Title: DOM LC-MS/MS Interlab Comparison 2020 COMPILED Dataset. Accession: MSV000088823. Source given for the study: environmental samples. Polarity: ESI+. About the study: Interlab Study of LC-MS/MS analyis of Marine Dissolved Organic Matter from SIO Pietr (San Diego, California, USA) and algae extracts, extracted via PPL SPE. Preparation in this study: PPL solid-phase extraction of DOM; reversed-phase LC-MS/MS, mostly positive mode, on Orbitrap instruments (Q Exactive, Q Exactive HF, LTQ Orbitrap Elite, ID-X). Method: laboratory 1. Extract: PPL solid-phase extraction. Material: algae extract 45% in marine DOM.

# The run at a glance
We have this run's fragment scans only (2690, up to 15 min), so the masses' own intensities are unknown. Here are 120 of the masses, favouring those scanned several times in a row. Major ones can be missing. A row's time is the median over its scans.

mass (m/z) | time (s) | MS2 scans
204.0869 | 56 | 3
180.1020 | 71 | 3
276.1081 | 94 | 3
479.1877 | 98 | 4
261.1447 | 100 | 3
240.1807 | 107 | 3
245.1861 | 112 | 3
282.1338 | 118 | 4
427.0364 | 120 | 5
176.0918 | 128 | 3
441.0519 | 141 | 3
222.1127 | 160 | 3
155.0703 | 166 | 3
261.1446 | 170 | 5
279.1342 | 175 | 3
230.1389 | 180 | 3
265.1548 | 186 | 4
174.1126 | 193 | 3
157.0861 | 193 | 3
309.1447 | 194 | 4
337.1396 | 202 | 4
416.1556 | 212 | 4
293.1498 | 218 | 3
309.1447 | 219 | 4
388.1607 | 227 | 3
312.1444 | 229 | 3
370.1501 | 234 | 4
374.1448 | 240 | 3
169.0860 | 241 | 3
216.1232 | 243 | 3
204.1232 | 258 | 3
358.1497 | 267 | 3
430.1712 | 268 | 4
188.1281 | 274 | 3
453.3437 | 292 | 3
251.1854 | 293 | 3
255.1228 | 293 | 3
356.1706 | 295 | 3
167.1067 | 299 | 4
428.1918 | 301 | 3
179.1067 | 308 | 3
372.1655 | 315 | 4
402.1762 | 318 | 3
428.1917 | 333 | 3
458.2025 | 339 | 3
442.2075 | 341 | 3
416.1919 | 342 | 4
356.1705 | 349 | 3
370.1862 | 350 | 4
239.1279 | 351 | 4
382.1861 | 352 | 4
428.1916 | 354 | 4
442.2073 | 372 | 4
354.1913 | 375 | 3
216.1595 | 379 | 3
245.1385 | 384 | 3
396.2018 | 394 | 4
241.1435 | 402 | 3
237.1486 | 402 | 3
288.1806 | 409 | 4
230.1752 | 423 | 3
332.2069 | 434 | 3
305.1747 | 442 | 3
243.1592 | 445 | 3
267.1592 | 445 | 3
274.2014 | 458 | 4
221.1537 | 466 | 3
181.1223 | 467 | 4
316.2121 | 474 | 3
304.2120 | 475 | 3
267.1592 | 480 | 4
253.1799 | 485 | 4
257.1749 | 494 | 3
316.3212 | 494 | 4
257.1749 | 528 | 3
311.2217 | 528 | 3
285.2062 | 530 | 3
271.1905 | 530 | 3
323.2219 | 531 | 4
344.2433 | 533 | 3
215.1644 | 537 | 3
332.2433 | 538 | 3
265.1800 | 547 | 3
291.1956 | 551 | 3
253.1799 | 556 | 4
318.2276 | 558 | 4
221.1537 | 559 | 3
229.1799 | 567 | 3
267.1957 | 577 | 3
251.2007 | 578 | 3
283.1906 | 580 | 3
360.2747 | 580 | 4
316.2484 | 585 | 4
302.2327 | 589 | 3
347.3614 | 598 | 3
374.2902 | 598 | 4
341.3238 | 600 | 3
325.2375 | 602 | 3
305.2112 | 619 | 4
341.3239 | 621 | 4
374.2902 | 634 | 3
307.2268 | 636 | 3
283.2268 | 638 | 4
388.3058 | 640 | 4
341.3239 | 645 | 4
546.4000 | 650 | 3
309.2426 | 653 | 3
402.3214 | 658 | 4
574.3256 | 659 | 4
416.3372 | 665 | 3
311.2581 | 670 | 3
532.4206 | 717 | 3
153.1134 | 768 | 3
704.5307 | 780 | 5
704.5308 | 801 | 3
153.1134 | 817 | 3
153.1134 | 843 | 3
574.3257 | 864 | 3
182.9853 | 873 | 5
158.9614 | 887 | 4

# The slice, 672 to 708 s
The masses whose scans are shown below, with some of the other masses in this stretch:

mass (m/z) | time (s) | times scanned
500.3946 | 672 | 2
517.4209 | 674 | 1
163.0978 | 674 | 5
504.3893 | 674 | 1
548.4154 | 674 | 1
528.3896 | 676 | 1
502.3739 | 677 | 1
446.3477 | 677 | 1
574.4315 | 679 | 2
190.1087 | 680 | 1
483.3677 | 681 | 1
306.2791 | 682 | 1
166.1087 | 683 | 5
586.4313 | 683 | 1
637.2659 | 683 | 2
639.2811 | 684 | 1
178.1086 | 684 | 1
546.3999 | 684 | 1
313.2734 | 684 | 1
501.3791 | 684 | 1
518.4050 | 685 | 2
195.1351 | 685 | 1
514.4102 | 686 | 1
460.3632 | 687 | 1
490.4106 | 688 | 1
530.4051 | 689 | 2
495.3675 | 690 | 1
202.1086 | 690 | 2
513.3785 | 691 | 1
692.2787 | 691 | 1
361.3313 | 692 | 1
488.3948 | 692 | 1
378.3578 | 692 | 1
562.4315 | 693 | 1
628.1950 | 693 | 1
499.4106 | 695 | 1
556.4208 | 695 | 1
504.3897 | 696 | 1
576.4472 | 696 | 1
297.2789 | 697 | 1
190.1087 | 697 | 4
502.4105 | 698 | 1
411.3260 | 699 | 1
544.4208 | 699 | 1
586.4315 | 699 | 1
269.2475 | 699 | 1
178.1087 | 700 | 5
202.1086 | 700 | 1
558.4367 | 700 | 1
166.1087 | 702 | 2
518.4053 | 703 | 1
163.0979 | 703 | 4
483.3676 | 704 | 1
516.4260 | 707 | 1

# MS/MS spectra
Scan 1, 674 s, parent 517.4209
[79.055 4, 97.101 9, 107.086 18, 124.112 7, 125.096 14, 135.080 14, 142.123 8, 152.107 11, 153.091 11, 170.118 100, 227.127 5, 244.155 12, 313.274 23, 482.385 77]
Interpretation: C28H57N2O6+; most likely C28H53NO6 as [M+NH4]+. No structure assigned. Likely class: Glycerolipids.
Peak assignments: 79.055 = C6H7+; 97.101 = C7H13+; 107.086 = C8H11+; 124.112 = C8H14N+; 125.096 = C8H13O+; 135.080 = C9H11O+; 142.123 = C8H16NO+; 152.107 = C9H14NO+; 153.091 = C9H13O2+; 170.118 = C9H16NO2+; 227.127 = C12H19O4+; 244.155 = C12H22NO4+; 313.274 = C19H37O3+; 482.385 = C28H52NO5+ loss of H2O + NH3

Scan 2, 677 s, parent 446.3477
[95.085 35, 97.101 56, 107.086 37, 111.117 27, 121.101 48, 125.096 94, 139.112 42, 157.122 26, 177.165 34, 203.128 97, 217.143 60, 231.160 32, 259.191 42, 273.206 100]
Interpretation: C24H48NO6+; most likely C24H44O6 as [M+NH4]+. No structure assigned.
Ranked candidates for C24H44O6 [M+NH4]+: 12% O=C(O)CCCCCCCCCCCCCOC(=O)CCCCCCCCC(=O)O (in silico); 88% not listed
Peak assignments: 95.085 = C7H11+; 97.101 = C7H13+; 107.086 = C8H11+; 111.117 = C8H15+; 125.096 = C8H13O+; 139.112 = C9H15O+; 157.122 = C9H17O2+; 177.165 = C13H21+; 203.128 = C10H19O4+; 217.143 = C11H21O4+; 231.160 = C12H23O4+; 259.191 = C14H27O4+; 273.206 = C15H29O4+

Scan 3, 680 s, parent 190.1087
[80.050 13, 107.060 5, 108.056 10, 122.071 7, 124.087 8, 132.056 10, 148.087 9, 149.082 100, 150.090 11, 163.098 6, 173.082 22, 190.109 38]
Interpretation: The ion is C9H12N5+.
Peak assignments: 80.050 = C5H6N+; 107.060 = C6H7N2+ loss of C3H5N3; 108.056 = C5H6N3+ loss of C4H6N2; 122.071 = C6H8N3+ loss of C3H4N2; 124.087 = C6H10N3+ loss of C3H2N2; 132.056 = C7H6N3+ loss of C2H6N2; 148.087 = C8H10N3+ loss of CH2N2; 149.082 = C7H9N4+ loss of C2H3N; 150.090 = C7H10N4+•; 163.098 = C8H11N4+ loss of HCN; 173.082 = C9H9N4+ loss of NH3; 190.109 = precursor

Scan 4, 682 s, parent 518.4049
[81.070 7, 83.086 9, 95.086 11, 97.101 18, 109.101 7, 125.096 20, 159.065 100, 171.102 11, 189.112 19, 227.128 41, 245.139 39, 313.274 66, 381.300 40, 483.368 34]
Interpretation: C28H56NO7+; most likely C28H52O7 as [M+NH4]+. No structure assigned.
Peak assignments: 81.070 = C6H9+; 83.086 = C6H11+; 95.086 = C7H11+; 97.101 = C7H13+; 109.101 = C8H13+; 125.096 = C8H13O+; 159.065 = C7H11O4+; 171.102 = C9H15O3+; 189.112 = C9H17O4+; 227.128 = C12H19O4+; 245.139 = C12H21O5+; 313.274 = C19H37O3+; 483.368 = C28H51O6+ loss of H2O + NH3

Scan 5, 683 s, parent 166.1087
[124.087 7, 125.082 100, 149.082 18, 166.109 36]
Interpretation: The ion is C7H12N5+.
Peak assignments: 124.087 = C6H10N3+ loss of CH2N2; 125.082 = C5H9N4+ loss of C2H3N; 149.082 = C7H9N4+ loss of NH3; 166.109 = precursor

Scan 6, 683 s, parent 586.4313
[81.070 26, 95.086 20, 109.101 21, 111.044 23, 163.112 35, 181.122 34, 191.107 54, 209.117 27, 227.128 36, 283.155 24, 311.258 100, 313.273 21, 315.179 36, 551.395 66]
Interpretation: C32H60NO8+; most likely C32H56O8 as [M+NH4]+. No structure assigned. Likely class: Glycerolipids.
Peak assignments: 81.070 = C6H9+; 95.086 = C7H11+; 109.101 = C8H13+; 111.044 = C6H7O2+; 163.112 = C11H15O+; 181.122 = C11H17O2+; 191.107 = C12H15O2+; 209.117 = C12H17O3+; 227.128 = C12H19O4+; 283.155 = C15H23O5+; 311.258 = C19H35O3+; 313.273 = C19H37O3+; 551.395 = C32H55O7+ loss of H2O + NH3

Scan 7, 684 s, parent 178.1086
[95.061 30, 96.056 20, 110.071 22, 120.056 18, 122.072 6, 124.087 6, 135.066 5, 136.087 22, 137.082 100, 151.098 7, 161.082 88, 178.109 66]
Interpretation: The ion is C8H12N5+.
Peak assignments: 95.061 = C5H7N2+ loss of C3H5N3; 96.056 = C4H6N3+ loss of C4H6N2; 110.071 = C5H8N3+ loss of C3H4N2; 120.056 = C6H6N3+ loss of C2H6N2; 122.072 = C6H8N3+ loss of C2H4N2; 124.087 = C6H10N3+ loss of C2H2N2; 135.066 = C6H7N4+ loss of C2H5N; 136.087 = C7H10N3+ loss of CH2N2; 137.082 = C6H9N4+ loss of C2H3N; 151.098 = C7H11N4+ loss of HCN; 161.082 = C8H9N4+ loss of NH3; 178.109 = precursor

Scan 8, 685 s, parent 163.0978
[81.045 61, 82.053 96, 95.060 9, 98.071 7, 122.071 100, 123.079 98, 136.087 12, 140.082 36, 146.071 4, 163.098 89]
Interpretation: The ion is C8H11N4+.
Peak assignments: 81.045 = C4H5N2+ loss of C4H6N2; 95.060 = C5H7N2+ loss of C3H4N2; 98.071 = C4H8N3+ loss of C4H3N; 122.071 = C6H8N3+ loss of C2H3N; 123.079 = C6H9N3+•; 136.087 = C7H10N3+ loss of HCN; 146.071 = C8H8N3+ loss of NH3; 163.098 = precursor

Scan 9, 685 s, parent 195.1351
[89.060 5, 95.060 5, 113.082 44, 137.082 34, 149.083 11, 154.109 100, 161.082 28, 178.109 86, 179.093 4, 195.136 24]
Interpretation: The ion is C8H15N6+.
Peak assignments: 95.060 = C5H7N2+; 113.082 = C4H9N4+ loss of C4H6N2; 137.082 = C6H9N4+ loss of C2H6N2; 149.083 = C7H9N4+ loss of CH6N2; 154.109 = C6H12N5+ loss of C2H3N; 178.109 = C8H12N5+ loss of NH3; 195.136 = precursor

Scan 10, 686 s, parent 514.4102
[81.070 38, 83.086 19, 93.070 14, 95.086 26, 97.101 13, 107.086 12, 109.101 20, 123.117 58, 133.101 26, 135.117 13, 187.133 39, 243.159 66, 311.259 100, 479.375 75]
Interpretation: The ion is C29H56NO6+. Likely class: Glycerolipids.
Peak assignments: 81.070 = C6H9+; 83.086 = C6H11+; 93.070 = C7H9+; 95.086 = C7H11+; 97.101 = C7H13+; 107.086 = C8H11+; 109.101 = C8H13+; 123.117 = C9H15+; 133.101 = C10H13+; 135.117 = C10H15+; 187.133 = C10H19O3+; 243.159 = C13H23O4+; 311.259 = C19H35O3+; 479.375 = C29H51O5+ loss of H2O + NH3

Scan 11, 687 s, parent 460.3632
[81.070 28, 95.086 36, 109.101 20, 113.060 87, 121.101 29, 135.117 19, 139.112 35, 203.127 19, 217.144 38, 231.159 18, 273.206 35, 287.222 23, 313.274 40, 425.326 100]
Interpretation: C25H50NO6+; most likely C25H46O6 as [M+NH4]+. No structure assigned.
Peak assignments: 81.070 = C6H9+; 95.086 = C7H11+; 109.101 = C8H13+; 113.060 = C6H9O2+; 135.117 = C10H15+; 139.112 = C9H15O+; 203.127 = C10H19O4+; 217.144 = C11H21O4+; 231.159 = C12H23O4+; 273.206 = C15H29O4+; 287.222 = C16H31O4+; 313.274 = C19H37O3+; 425.326 = C25H45O5+ loss of H2O + NH3

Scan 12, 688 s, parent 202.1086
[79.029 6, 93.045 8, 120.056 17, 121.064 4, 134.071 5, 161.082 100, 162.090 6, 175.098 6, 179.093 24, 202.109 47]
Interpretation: The ion is C10H12N5+.
Peak assignments: 79.029 = C4H3N2+; 93.045 = C5H5N2+; 120.056 = C6H6N3+ loss of C4H6N2; 134.071 = C7H8N3+ loss of C3H4N2; 161.082 = C8H9N4+ loss of C2H3N; 175.098 = C9H11N4+ loss of HCN; 202.109 = precursor

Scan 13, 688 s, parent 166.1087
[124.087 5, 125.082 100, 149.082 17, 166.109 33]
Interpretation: The ion is C7H12N5+.
Peak assignments: 124.087 = C6H10N3+ loss of CH2N2; 125.082 = C5H9N4+ loss of C2H3N; 149.082 = C7H9N4+ loss of NH3; 166.109 = precursor

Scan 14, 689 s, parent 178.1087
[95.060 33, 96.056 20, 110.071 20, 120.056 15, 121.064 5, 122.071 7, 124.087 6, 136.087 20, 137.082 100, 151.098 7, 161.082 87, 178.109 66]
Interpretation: The ion is C8H12N5+.
Peak assignments: 95.060 = C5H7N2+ loss of C3H5N3; 96.056 = C4H6N3+ loss of C4H6N2; 110.071 = C5H8N3+ loss of C3H4N2; 120.056 = C6H6N3+ loss of C2H6N2; 122.071 = C6H8N3+ loss of C2H4N2; 124.087 = C6H10N3+ loss of C2H2N2; 136.087 = C7H10N3+ loss of CH2N2; 137.082 = C6H9N4+ loss of C2H3N; 151.098 = C7H11N4+ loss of HCN; 161.082 = C8H9N4+ loss of NH3; 178.109 = precursor

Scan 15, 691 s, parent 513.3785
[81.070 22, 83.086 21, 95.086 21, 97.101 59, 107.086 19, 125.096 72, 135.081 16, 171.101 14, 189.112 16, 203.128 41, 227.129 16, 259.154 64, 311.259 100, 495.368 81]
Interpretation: C29H53O7+; most likely C29H52O7 as [M+H]+. No structure assigned.
Peak assignments: 81.070 = C6H9+; 83.086 = C6H11+; 95.086 = C7H11+; 97.101 = C7H13+; 107.086 = C8H11+; 125.096 = C8H13O+; 135.081 = C9H11O+; 171.101 = C9H15O3+; 189.112 = C9H17O4+; 203.128 = C10H19O4+; 227.129 = C12H19O4+; 259.154 = C13H23O5+; 311.259 = C19H35O3+; 495.368 = C29H51O6+ loss of H2O

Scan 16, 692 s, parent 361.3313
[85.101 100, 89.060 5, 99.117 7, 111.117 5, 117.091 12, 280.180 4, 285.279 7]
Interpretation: C21H45O4+; most likely C21H44O4 as [M+H]+. No structure assigned.
Ranked candidates for C21H44O4 [M+H]+: 17% 2-[2-(2-pentadecoxyethoxy)ethoxy]ethanol, CCCCCCCCCCCCCCCOCCOCCOCCO; 3% 1-[1-(1-dodecoxypropan-2-yloxy)propan-2-yloxy]propan-2-ol, CCCCCCCCCCCCOCC(C)OCC(C)OCC(C)O; 80% not listed
Peak assignments: 85.101 = C6H13+; 99.117 = C7H15+; 111.117 = C8H15+; 117.091 = C6H13O2+; 285.279 = C18H37O2+ loss of C3H8O2

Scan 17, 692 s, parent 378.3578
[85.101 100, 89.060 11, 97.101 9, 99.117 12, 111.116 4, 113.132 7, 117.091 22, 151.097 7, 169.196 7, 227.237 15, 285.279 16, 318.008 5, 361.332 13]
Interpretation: Appears at about the same time as scan 16, and the two masses fit one molecule, C21H44O4, as [M+H]+ there and [M+NH4]+ here. Tentatively 1-[1-(1-dodecoxypropan-2-yloxy)propan-2-yloxy]propan-2-ol, CCCCCCCCCCCCOCC(C)OCC(C)OCC(C)O or a related isomer (C21H44O4, [M+NH4]+).
Peak assignments: 85.101 = C6H13+; 97.101 = C7H13+; 99.117 = C7H15+; 111.116 = C8H15+; 113.132 = C8H17+; 117.091 = C6H13O2+; 151.097 = C6H15O4+; 169.196 = C12H25+; 285.279 = C18H37O2+; 361.332 = C21H45O4+ loss of NH3

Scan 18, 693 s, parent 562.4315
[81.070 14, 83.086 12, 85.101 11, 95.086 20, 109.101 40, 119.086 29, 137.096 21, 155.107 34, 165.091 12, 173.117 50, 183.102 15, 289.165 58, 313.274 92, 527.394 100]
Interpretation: C30H60NO8+; most likely C30H56O8 as [M+NH4]+. No structure assigned.
Peak assignments: 81.070 = C6H9+; 83.086 = C6H11+; 85.101 = C6H13+; 95.086 = C7H11+; 109.101 = C8H13+; 119.086 = C9H11+; 137.096 = C9H13O+; 155.107 = C9H15O2+; 165.091 = C10H13O2+; 173.117 = C9H17O3+; 183.102 = C10H15O3+; 289.165 = C14H25O6+; 313.274 = C19H37O3+; 527.394 = C30H55O7+ loss of H2O + NH3

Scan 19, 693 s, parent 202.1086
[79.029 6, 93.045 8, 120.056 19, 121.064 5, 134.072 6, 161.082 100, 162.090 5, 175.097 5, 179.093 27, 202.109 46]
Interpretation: The ion is C10H12N5+.
Peak assignments: 79.029 = C4H3N2+; 93.045 = C5H5N2+; 120.056 = C6H6N3+ loss of C4H6N2; 134.072 = C7H8N3+ loss of C3H4N2; 161.082 = C8H9N4+ loss of C2H3N; 175.097 = C9H11N4+ loss of HCN; 202.109 = precursor

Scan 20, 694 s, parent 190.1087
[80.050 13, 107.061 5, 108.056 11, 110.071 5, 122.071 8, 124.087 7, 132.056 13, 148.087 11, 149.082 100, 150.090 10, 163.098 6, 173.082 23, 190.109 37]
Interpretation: The ion is C9H12N5+.
Peak assignments: 80.050 = C5H6N+; 107.061 = C6H7N2+ loss of C3H5N3; 108.056 = C5H6N3+ loss of C4H6N2; 110.071 = C5H8N3+ loss of C4H4N2; 122.071 = C6H8N3+ loss of C3H4N2; 124.087 = C6H10N3+ loss of C3H2N2; 132.056 = C7H6N3+ loss of C2H6N2; 148.087 = C8H10N3+ loss of CH2N2; 149.082 = C7H9N4+ loss of C2H3N; 150.090 = C7H10N4+•; 163.098 = C8H11N4+ loss of HCN; 173.082 = C9H9N4+ loss of NH3; 190.109 = precursor

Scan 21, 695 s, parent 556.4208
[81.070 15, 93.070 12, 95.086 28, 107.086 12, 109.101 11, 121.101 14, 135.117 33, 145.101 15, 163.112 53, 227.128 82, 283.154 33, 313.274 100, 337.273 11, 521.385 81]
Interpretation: C31H58NO7+; most likely C31H54O7 as [M+NH4]+. No structure assigned.
Peak assignments: 81.070 = C6H9+; 93.070 = C7H9+; 95.086 = C7H11+; 107.086 = C8H11+; 109.101 = C8H13+; 135.117 = C10H15+; 145.101 = C11H13+; 163.112 = C11H15O+; 227.128 = C12H19O4+; 283.154 = C15H23O5+; 313.274 = C19H37O3+; 337.273 = C21H37O3+; 521.385 = C31H53O6+ loss of H2O + NH3

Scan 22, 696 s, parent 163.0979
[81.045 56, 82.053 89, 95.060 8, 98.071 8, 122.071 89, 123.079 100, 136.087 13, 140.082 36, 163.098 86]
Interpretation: The ion is C8H11N4+.
Peak assignments: 81.045 = C4H5N2+ loss of C4H6N2; 95.060 = C5H7N2+ loss of C3H4N2; 98.071 = C4H8N3+ loss of C4H3N; 122.071 = C6H8N3+ loss of C2H3N; 123.079 = C6H9N3+•; 136.087 = C7H10N3+ loss of HCN; 163.098 = precursor

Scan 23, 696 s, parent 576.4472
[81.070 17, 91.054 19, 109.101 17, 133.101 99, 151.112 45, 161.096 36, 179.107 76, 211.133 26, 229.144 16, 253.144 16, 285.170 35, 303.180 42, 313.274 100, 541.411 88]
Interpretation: C31H62NO8+; most likely C31H58O8 as [M+NH4]+. No structure assigned.
Peak assignments: 81.070 = C6H9+; 91.054 = C7H7+; 109.101 = C8H13+; 133.101 = C10H13+; 151.112 = C10H15O+; 161.096 = C11H13O+; 179.107 = C11H15O2+; 211.133 = C12H19O3+; 229.144 = C12H21O4+; 253.144 = C14H21O4+; 285.170 = C15H25O5+; 303.180 = C15H27O6+; 313.274 = C19H37O3+; 541.411 = C31H57O7+ loss of H2O + NH3

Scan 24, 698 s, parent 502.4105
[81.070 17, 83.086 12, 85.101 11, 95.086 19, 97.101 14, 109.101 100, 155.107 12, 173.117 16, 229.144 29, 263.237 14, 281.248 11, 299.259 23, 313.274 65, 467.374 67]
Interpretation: The ion is C28H56NO6+.
Peak assignments: 81.070 = C6H9+; 83.086 = C6H11+; 85.101 = C6H13+; 95.086 = C7H11+; 97.101 = C7H13+; 109.101 = C8H13+; 155.107 = C9H15O2+; 173.117 = C9H17O3+; 229.144 = C12H21O4+; 263.237 = C18H31O+; 281.248 = C18H33O2+; 299.259 = C18H35O3+; 313.274 = C19H37O3+; 467.374 = C28H51O5+ loss of H2O + NH3

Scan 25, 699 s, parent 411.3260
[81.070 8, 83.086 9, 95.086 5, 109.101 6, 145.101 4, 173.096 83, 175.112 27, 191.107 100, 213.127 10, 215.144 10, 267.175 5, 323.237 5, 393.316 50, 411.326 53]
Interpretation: The ion is C28H43O2+. Likely class: Steroids and steroid derivatives.
Peak assignments: 81.070 = C6H9+; 83.086 = C6H11+; 95.086 = C7H11+; 109.101 = C8H13+; 145.101 = C11H13+; 173.096 = C12H13O+; 175.112 = C12H15O+; 191.107 = C12H15O2+; 213.127 = C15H17O+; 215.144 = C15H19O+; 267.175 = C19H23O+; 323.237 = C23H31O+ loss of C5H12O; 393.316 = C28H41O+ loss of H2O; 411.326 = precursor

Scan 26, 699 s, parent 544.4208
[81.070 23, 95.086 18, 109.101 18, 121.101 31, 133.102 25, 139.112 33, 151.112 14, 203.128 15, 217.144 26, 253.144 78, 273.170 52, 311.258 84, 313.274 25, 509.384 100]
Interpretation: The ion is C30H58NO7+.
Peak assignments: 81.070 = C6H9+; 95.086 = C7H11+; 109.101 = C8H13+; 133.102 = C10H13+; 139.112 = C9H15O+; 151.112 = C10H15O+; 203.128 = C10H19O4+; 217.144 = C11H21O4+; 253.144 = C14H21O4+; 273.170 = C14H25O5+; 311.258 = C19H35O3+; 313.274 = C19H37O3+; 509.384 = C30H53O6+ loss of H2O + NH3

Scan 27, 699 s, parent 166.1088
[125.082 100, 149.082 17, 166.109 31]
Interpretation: The ion is C7H12N5+.
Peak assignments: 125.082 = C5H9N4+ loss of C2H3N; 149.082 = C7H9N4+ loss of NH3; 166.109 = precursor

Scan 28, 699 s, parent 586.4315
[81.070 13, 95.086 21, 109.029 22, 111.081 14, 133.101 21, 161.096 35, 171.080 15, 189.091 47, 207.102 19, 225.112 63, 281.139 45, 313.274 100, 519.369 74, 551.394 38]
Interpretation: C32H60NO8+; most likely C32H56O8 as [M+NH4]+. No structure assigned.
Peak assignments: 81.070 = C6H9+; 95.086 = C7H11+; 109.029 = C6H5O2+; 111.081 = C7H11O+; 133.101 = C10H13+; 161.096 = C11H13O+; 171.080 = C12H11O+; 189.091 = C12H13O2+; 207.102 = C12H15O3+; 225.112 = C12H17O4+; 281.139 = C15H21O5+; 313.274 = C19H37O3+; 519.369 = C31H51O6+; 551.394 = C32H55O7+ loss of H2O + NH3

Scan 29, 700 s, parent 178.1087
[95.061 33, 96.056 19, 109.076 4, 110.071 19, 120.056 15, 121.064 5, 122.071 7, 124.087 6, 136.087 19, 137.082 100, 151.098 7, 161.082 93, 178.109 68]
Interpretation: The ion is C8H12N5+.
Peak assignments: 95.061 = C5H7N2+ loss of C3H5N3; 96.056 = C4H6N3+ loss of C4H6N2; 109.076 = C6H9N2+ loss of C2H3N3; 110.071 = C5H8N3+ loss of C3H4N2; 120.056 = C6H6N3+ loss of C2H6N2; 122.071 = C6H8N3+ loss of C2H4N2; 124.087 = C6H10N3+ loss of C2H2N2; 136.087 = C7H10N3+ loss of CH2N2; 137.082 = C6H9N4+ loss of C2H3N; 151.098 = C7H11N4+ loss of HCN; 161.082 = C8H9N4+ loss of NH3; 178.109 = precursor

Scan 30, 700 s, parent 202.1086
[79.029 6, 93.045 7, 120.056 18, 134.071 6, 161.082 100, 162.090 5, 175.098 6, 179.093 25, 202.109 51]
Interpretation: The ion is C10H12N5+.
Peak assignments: 79.029 = C4H3N2+; 93.045 = C5H5N2+; 120.056 = C6H6N3+ loss of C4H6N2; 134.071 = C7H8N3+ loss of C3H4N2; 161.082 = C8H9N4+ loss of C2H3N; 175.098 = C9H11N4+ loss of HCN; 202.109 = precursor

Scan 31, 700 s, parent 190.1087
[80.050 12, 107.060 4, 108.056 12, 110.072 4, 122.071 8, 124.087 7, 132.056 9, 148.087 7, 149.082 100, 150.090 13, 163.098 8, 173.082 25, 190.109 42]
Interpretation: The ion is C9H12N5+.
Peak assignments: 80.050 = C5H6N+; 107.060 = C6H7N2+ loss of C3H5N3; 108.056 = C5H6N3+ loss of C4H6N2; 110.072 = C5H8N3+ loss of C4H4N2; 122.071 = C6H8N3+ loss of C3H4N2; 124.087 = C6H10N3+ loss of C3H2N2; 132.056 = C7H6N3+ loss of C2H6N2; 148.087 = C8H10N3+ loss of CH2N2; 149.082 = C7H9N4+ loss of C2H3N; 150.090 = C7H10N4+•; 163.098 = C8H11N4+ loss of HCN; 173.082 = C9H9N4+ loss of NH3; 190.109 = precursor

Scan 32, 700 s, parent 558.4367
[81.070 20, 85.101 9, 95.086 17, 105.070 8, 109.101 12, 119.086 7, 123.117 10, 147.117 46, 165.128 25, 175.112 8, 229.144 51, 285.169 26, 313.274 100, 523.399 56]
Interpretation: The ion is C31H60NO7+. This ion alone may not settle the call.
Peak assignments: 81.070 = C6H9+; 85.101 = C6H13+; 95.086 = C7H11+; 105.070 = C8H9+; 109.101 = C8H13+; 119.086 = C9H11+; 123.117 = C9H15+; 147.117 = C11H15+; 165.128 = C11H17O+; 175.112 = C12H15O+; 229.144 = C12H21O4+; 285.169 = C15H25O5+; 313.274 = C19H37O3+; 523.399 = C31H55O6+ loss of H2O + NH3

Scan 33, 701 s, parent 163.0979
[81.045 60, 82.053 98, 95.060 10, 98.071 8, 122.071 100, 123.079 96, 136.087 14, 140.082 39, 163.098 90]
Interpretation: The ion is C8H11N4+.
Peak assignments: 81.045 = C4H5N2+ loss of C4H6N2; 95.060 = C5H7N2+ loss of C3H4N2; 98.071 = C4H8N3+ loss of C4H3N; 122.071 = C6H8N3+ loss of C2H3N; 123.079 = C6H9N3+•; 136.087 = C7H10N3+ loss of HCN; 163.098 = precursor

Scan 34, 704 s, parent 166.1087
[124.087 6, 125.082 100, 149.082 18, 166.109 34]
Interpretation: The ion is C7H12N5+.
Peak assignments: 124.087 = C6H10N3+ loss of CH2N2; 125.082 = C5H9N4+ loss of C2H3N; 149.082 = C7H9N4+ loss of NH3; 166.109 = precursor

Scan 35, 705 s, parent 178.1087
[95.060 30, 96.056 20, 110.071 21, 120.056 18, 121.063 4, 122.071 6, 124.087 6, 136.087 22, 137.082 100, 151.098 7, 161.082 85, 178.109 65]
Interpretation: The ion is C8H12N5+.
Peak assignments: 95.060 = C5H7N2+ loss of C3H5N3; 96.056 = C4H6N3+ loss of C4H6N2; 110.071 = C5H8N3+ loss of C3H4N2; 120.056 = C6H6N3+ loss of C2H6N2; 122.071 = C6H8N3+ loss of C2H4N2; 124.087 = C6H10N3+ loss of C2H2N2; 136.087 = C7H10N3+ loss of CH2N2; 137.082 = C6H9N4+ loss of C2H3N; 151.098 = C7H11N4+ loss of HCN; 161.082 = C8H9N4+ loss of NH3; 178.109 = precursor

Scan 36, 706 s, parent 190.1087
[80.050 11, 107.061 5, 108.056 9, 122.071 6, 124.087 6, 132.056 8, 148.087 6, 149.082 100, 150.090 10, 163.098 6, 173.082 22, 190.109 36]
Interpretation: The ion is C9H12N5+.
Peak assignments: 80.050 = C5H6N+; 107.061 = C6H7N2+ loss of C3H5N3; 108.056 = C5H6N3+ loss of C4H6N2; 122.071 = C6H8N3+ loss of C3H4N2; 124.087 = C6H10N3+ loss of C3H2N2; 132.056 = C7H6N3+ loss of C2H6N2; 148.087 = C8H10N3+ loss of CH2N2; 149.082 = C7H9N4+ loss of C2H3N; 150.090 = C7H10N4+•; 163.098 = C8H11N4+ loss of HCN; 173.082 = C9H9N4+ loss of NH3; 190.109 = precursor

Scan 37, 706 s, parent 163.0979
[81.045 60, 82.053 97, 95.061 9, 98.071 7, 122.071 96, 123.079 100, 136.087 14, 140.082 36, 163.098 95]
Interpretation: The ion is C8H11N4+.
Peak assignments: 81.045 = C4H5N2+ loss of C4H6N2; 95.061 = C5H7N2+ loss of C3H4N2; 98.071 = C4H8N3+ loss of C4H3N; 122.071 = C6H8N3+ loss of C2H3N; 123.079 = C6H9N3+•; 136.087 = C7H10N3+ loss of HCN; 163.098 = precursor

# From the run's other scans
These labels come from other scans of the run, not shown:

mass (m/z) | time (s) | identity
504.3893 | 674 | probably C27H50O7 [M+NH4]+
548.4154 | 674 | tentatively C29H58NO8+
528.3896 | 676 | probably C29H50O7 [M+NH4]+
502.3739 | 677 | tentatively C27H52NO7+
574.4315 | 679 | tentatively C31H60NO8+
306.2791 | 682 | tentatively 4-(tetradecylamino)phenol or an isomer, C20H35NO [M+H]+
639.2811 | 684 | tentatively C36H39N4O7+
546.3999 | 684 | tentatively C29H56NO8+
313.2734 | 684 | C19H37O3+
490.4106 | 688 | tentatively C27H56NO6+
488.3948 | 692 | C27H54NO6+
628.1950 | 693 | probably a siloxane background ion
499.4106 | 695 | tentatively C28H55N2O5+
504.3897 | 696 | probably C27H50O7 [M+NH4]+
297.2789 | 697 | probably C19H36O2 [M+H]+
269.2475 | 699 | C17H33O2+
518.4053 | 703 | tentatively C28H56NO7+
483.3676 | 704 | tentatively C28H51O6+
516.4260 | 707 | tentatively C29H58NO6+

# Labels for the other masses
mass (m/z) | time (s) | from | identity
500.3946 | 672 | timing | probably [M+H]+ of the molecule that gives 517.4209 (C28H53NO6)
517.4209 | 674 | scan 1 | probably C28H53NO6 [M+NH4]+
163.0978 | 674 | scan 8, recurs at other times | C8H11N4+ (perhaps background, or a peak's tail)
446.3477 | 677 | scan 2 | probably C24H44O6 [M+NH4]+
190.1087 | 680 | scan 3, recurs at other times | C9H12N5+ (perhaps background, or a peak's tail)
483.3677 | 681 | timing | probably [M+H-H2O]+ of the molecule that gives 518.4050 (C28H52O7)
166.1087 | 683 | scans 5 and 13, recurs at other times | C7H12N5+ (perhaps background, or a peak's tail)
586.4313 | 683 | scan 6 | probably C32H56O8 [M+NH4]+
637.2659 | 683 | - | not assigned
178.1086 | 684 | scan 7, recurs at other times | C8H12N5+ (perhaps background, or a peak's tail)
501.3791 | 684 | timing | probably [M+H]+ of the molecule that gives 518.4050 (C28H52O7)
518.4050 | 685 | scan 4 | probably C28H52O7 [M+NH4]+
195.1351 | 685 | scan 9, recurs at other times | C8H15N6+ (perhaps background, or a peak's tail)
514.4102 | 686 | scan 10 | C29H56NO6+
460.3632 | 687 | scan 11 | probably C25H46O6 [M+NH4]+
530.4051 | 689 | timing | probably [M+NH4]+ of the molecule that gives 513.3785 (C29H52O7)
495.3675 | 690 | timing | probably [M+H-H2O]+ of the molecule that gives 513.3785 (C29H52O7)
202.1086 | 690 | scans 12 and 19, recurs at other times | C10H12N5+ (perhaps background, or a peak's tail)
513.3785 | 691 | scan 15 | probably C29H52O7 [M+H]+
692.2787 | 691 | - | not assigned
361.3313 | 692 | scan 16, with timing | probably [M+H]+ of the molecule that gives 378.3578 (C21H44O4), usually a lab contaminant
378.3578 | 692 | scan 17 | tentatively 1-[1-(1-dodecoxypropan-2-yloxy)propan-2-yloxy]propan-2-ol or an isomer, C21H44O4 [M+NH4]+, usually a lab contaminant
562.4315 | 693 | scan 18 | probably C30H56O8 [M+NH4]+
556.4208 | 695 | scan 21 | probably C31H54O7 [M+NH4]+
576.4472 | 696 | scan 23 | probably C31H58O8 [M+NH4]+
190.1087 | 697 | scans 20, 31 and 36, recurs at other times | C9H12N5+ (perhaps background, or a peak's tail)
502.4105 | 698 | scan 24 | C28H56NO6+
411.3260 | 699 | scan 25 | C28H43O2+
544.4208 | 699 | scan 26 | C30H58NO7+
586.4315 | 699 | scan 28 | probably C32H56O8 [M+NH4]+
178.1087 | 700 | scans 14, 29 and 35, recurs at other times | C8H12N5+ (perhaps background, or a peak's tail)
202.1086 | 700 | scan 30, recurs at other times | C10H12N5+ (perhaps background, or a peak's tail)
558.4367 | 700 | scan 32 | probably C31H60NO7+
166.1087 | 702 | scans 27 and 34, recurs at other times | C7H12N5+ (perhaps background, or a peak's tail)
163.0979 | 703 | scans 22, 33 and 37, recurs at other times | C8H11N4+ (perhaps background, or a peak's tail)

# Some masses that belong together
- At 674 s, 2 masses probably come from one molecule, C28H53NO6: 517.4209 [M+NH4]+ and 500.3946 [M+H]+.
- At 685 s, 3 masses probably come from one molecule, C28H52O7: 518.4050 [M+NH4]+, 501.3791 [M+H]+ and 483.3677 [M+H-H2O]+.
- At 691 s, 3 masses probably come from one molecule, C29H52O7: 513.3785 [M+H]+, 530.4051 [M+NH4]+ and 495.3675 [M+H-H2O]+.
- At 692 s, 2 masses probably come from one molecule, tentatively 1-[1-(1-dodecoxypropan-2-yloxy)propan-2-yloxy]propan-2-ol or an isomer (C21H44O4), usually a lab contaminant: 378.3578 [M+NH4]+ and 361.3313 [M+H]+.